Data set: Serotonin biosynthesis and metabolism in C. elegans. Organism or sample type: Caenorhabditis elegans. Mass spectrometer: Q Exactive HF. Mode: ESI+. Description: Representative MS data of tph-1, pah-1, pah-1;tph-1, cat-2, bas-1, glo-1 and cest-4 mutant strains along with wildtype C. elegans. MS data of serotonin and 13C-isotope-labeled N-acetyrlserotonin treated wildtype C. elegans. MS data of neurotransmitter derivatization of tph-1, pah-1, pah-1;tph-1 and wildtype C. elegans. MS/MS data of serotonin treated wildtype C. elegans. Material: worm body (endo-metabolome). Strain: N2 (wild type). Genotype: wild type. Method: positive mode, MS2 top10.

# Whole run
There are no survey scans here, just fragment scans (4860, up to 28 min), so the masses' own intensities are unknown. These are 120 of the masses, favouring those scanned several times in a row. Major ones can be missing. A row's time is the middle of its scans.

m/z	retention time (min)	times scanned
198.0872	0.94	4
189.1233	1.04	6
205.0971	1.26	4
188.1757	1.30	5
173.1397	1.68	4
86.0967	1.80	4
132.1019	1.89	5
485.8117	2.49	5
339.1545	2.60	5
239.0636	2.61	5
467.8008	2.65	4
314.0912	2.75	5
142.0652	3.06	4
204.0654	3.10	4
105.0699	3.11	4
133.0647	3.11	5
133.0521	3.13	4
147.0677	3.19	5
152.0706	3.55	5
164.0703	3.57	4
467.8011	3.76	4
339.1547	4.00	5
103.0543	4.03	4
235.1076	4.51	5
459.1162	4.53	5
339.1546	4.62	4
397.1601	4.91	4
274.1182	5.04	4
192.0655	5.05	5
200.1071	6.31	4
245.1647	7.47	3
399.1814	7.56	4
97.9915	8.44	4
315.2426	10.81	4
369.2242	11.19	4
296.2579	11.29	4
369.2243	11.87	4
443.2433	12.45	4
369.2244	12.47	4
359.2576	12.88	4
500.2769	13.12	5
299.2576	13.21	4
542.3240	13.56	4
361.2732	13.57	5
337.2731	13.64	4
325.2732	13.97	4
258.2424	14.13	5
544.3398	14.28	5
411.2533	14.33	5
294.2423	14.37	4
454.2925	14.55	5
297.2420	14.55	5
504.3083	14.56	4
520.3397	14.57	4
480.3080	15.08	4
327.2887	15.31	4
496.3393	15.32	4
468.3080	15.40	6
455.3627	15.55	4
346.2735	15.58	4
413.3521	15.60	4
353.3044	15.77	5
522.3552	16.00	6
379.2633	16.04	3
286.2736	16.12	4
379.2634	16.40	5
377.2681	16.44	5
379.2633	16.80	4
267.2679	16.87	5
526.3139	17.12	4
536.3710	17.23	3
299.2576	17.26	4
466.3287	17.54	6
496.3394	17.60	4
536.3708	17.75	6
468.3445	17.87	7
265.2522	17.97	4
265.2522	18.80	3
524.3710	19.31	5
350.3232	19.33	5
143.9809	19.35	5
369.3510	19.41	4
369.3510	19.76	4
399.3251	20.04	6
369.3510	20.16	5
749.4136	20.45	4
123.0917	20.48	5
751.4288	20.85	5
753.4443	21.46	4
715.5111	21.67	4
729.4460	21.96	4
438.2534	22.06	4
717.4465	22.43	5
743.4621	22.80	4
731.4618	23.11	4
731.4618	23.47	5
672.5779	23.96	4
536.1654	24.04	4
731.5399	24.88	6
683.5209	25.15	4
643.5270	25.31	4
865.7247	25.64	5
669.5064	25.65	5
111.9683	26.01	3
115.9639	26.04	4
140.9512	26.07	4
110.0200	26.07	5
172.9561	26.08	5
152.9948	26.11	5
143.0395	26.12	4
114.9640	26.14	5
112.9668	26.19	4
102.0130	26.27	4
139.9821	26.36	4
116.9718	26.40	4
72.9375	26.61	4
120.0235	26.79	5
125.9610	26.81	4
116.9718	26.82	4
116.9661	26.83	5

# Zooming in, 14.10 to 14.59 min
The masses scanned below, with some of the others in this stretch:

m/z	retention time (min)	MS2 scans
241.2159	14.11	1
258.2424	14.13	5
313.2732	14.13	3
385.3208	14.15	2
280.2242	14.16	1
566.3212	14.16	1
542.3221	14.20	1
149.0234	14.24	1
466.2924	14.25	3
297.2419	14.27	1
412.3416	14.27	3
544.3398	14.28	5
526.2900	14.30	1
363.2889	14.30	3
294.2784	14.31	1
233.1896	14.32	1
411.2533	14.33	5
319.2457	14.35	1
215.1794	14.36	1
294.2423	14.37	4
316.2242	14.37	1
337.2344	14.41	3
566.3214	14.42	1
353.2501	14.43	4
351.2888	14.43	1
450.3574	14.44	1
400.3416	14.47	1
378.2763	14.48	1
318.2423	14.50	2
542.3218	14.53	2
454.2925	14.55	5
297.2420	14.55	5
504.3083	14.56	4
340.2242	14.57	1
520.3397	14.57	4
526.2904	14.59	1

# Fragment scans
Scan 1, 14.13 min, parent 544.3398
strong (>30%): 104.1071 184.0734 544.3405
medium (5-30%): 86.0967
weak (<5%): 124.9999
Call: lysophosphatidylcholine; LPC 20:4; C28H50NO7P; [M+H]+.

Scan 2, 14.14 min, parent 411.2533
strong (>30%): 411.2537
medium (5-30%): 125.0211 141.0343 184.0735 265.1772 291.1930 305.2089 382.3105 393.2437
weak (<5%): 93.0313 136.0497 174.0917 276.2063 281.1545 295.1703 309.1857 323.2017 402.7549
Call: Mass differences fit H2O to 393.2437.

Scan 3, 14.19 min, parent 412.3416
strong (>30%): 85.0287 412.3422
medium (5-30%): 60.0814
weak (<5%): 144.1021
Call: CAR 17:1, C24H45NO4, [M+H]+; acylcarnitine by its class-specific fragments.

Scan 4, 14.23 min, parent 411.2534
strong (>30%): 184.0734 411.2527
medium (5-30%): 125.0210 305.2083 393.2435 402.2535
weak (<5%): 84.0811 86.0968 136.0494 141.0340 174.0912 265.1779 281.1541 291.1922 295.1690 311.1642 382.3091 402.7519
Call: Mass differences fit H2O to 393.2435. By mass alone: 86.0968 C5H12N+, 84.0811 C5H10N+.

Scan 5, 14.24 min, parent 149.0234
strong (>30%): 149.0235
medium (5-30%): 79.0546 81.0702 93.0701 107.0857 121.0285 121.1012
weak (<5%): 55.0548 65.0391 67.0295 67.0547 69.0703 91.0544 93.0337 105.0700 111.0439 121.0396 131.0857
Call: The ion is C8H5O3+.

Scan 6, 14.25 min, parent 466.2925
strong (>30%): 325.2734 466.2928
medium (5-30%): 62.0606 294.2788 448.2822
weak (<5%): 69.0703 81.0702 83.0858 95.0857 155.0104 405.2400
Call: Fragments are those of a lysophosphatidylethanolamine. Mass fits LPE 17:1, C22H44NO7P, as [M+H]+. The chain is known only by its carbons and double bonds.

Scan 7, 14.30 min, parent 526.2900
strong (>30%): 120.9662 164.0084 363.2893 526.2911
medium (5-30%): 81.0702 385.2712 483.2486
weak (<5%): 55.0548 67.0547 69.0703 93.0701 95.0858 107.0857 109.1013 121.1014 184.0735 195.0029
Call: The ion is C25H46NNaO7P+. Estimated probability 0.97. Class: Glycerophospholipids.

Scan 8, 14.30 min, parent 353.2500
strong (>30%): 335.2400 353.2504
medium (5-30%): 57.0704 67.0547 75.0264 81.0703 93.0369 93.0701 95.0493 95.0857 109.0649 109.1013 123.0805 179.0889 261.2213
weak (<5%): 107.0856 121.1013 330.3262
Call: Candidate ion formulas, none certain: C21H37O2S+, score 0.89. Mass differences fit H2O to 335.2400. By mass alone: 109.1013 C8H13+, 109.0649 C7H9O+, 95.0857 C7H11+, 93.0701 C7H9+, 81.0703 C6H9+.

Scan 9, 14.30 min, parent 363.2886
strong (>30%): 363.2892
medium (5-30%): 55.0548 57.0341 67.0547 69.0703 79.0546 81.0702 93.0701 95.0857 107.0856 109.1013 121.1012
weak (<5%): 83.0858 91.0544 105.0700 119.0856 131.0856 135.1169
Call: The ion is C23H39O3+. Estimated probability 1.00.

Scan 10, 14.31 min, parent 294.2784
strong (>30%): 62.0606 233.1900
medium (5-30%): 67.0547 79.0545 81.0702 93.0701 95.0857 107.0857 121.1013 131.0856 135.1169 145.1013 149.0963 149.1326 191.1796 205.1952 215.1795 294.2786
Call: Ion formula probably C19H36NO+. Estimated probability 0.89.

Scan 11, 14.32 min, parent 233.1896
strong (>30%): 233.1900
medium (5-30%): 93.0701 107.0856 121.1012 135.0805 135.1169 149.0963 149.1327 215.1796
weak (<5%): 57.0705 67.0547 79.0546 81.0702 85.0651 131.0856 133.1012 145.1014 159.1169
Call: The ion is C16H25O+. Estimated probability 1.00. Class: Fatty Acyls.

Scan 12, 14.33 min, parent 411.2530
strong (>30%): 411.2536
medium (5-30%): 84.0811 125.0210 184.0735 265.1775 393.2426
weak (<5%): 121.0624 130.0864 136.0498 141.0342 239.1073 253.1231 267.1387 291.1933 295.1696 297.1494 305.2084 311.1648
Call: Mass differences fit H2O to 393.2426. By mass alone: 130.0864 C6H12NO2+, 84.0811 C5H10N+.

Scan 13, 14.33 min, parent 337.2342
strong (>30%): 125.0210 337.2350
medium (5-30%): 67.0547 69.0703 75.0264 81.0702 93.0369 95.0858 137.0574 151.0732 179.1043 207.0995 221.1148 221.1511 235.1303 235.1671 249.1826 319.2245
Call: Ion formula probably C18H34NaO4+. Estimated probability 0.53.

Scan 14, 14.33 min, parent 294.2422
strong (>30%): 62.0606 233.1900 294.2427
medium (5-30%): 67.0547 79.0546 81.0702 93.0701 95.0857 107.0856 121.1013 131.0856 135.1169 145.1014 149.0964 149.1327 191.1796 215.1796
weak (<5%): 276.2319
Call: Level 3: NAE 16:3 | C18H31NO2 | [M+H]+.

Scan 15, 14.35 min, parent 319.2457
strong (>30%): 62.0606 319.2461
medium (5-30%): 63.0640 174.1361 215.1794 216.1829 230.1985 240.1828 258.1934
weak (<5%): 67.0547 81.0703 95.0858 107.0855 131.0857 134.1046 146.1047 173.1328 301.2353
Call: By mass alone: 131.0857 C10H11+, 107.0855 C8H11+, 95.0858 C7H11+, 81.0703 C6H9+, 62.0606 C2H8NO+.

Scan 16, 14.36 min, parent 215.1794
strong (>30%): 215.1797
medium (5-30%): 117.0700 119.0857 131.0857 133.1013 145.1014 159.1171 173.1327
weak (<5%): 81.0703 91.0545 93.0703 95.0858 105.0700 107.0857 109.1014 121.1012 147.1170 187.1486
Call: The ion is C16H23+. Estimated probability 1.00.

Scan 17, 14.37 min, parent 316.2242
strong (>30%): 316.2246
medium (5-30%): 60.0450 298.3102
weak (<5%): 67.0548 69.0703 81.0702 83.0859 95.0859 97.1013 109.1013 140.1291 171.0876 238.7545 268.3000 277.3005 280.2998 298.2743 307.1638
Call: Appears at about the same time as scan 14, and the two masses fit one molecule, C18H31NO2, as [M+H]+ there and [M+Na]+ here. The ion is then C18H31NNaO2+.

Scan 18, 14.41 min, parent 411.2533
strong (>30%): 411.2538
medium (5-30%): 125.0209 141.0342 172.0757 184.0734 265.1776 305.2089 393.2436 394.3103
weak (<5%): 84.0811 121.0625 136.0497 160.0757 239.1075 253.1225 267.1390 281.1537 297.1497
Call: Mass differences fit H2O to 393.2436. By mass alone: 84.0811 C5H10N+.

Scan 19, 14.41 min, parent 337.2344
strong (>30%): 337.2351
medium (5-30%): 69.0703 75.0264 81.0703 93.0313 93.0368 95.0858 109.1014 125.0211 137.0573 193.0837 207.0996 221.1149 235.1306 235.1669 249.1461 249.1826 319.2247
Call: Candidate ion formulas, none certain: C18H34NaO4+, score 0.19. Mass differences fit H2O to 319.2247. By mass alone: 109.1014 C8H13+, 95.0858 C7H11+, 81.0703 C6H9+, 69.0703 C5H9+.

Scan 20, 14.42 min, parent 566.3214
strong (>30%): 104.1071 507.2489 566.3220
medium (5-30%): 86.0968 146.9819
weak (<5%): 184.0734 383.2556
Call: Tentatively the lipid LPC 20:4 (C28H50NO7P, [M+Na]+). Estimated probability 0.54.

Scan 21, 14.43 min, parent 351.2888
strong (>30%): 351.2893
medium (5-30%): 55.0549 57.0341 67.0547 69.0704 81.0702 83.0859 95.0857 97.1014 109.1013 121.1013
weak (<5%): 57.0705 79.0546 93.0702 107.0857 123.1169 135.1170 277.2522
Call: The ion is C22H39O3+. Estimated probability 1.00.

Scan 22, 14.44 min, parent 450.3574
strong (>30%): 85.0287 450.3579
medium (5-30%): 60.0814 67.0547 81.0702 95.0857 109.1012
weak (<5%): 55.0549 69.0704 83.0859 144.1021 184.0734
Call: The ion is C27H48NO4+. Estimated probability 1.00. Class: Fatty Acyls.

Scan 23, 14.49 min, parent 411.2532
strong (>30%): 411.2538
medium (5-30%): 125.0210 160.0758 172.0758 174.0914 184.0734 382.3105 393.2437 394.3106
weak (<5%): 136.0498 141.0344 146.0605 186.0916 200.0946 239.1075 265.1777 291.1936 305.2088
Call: Mass differences fit H2O to 393.2437.

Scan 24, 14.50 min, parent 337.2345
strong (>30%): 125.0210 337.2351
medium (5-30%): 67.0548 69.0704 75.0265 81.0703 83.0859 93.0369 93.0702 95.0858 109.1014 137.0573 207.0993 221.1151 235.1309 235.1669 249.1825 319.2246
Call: Ion formula probably C18H34NaO4+. Estimated probability 0.55.

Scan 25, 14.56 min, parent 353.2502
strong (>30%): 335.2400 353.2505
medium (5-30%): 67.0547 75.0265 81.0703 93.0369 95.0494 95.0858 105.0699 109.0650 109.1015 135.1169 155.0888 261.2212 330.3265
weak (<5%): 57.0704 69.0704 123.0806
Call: The ion is best explained as C21H37O2S+.

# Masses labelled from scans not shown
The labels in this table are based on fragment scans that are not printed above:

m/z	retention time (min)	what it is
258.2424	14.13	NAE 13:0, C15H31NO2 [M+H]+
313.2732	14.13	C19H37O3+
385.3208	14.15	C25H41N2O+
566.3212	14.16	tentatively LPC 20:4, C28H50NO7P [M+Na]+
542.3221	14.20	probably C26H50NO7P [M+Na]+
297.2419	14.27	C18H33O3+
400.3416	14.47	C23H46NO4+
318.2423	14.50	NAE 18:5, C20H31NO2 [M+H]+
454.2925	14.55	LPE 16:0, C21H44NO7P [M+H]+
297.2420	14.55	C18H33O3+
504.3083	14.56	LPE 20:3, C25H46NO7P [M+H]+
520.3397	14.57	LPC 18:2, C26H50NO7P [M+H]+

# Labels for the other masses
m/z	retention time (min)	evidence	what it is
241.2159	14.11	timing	probably [M+H-NH3]+ of the molecule that gives 258.2424 (NAE 13:0)
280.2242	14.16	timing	probably [M+Na]+ of the molecule that gives 258.2424 (NAE 13:0)
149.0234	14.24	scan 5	probably C8H5O3+
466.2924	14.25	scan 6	LPE 17:1, C22H44NO7P [M+H]+
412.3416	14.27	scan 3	CAR 17:1, C24H45NO4 [M+H]+
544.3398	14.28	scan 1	LPC 20:4, C28H50NO7P [M+H]+
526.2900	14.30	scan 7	C25H46NNaO7P+
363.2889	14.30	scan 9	C23H39O3+
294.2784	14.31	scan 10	tentatively C19H36NO+
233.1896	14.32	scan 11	C16H25O+
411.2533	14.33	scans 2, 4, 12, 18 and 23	unknown
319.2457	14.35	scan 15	unknown
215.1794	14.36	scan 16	C16H23+
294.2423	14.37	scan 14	NAE 16:3, C18H31NO2 [M+H]+
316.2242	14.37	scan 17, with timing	probably [M+Na]+ of the molecule that gives 294.2423 (NAE 16:3)
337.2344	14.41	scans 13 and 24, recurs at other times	tentatively C18H34NaO4+ (perhaps background, or a peak's tail)
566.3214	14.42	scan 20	tentatively LPC 20:4, C28H50NO7P [M+Na]+
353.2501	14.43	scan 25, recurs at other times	C21H37O2S+ (perhaps background, or a peak's tail)
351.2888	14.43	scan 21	C22H39O3+
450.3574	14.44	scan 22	C27H48NO4+
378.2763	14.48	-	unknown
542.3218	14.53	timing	probably [M+Na]+ of the molecule that gives 520.3397 (LPC 18:2)
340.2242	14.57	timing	probably [M+Na]+ of the molecule that gives 318.2423 (NAE 18:5)
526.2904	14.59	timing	probably [M+Na]+ of the molecule that gives 504.3083 (LPE 20:3)

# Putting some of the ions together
- At 14.13 min, 3 masses probably come from one molecule, NAE 13:0 (C15H31NO2): 258.2424 [M+H]+, 280.2242 [M+Na]+ and 241.2159 [M+H-NH3]+.
- At 14.37 min, 2 masses probably come from one molecule, NAE 16:3 (C18H31NO2): 294.2423 [M+H]+ and 316.2242 [M+Na]+.
- At 14.50 min, 2 masses probably come from one molecule, NAE 18:5 (C20H31NO2): 318.2423 [M+H]+ and 340.2242 [M+Na]+.
- At 14.56 min, 2 masses probably come from one molecule, LPE 20:3 (C25H46NO7P): 504.3083 [M+H]+ and 526.2904 [M+Na]+.
- At 14.57 min, 2 masses probably come from one molecule, LPC 18:2 (C26H50NO7P): 520.3397 [M+H]+ and 542.3218 [M+Na]+.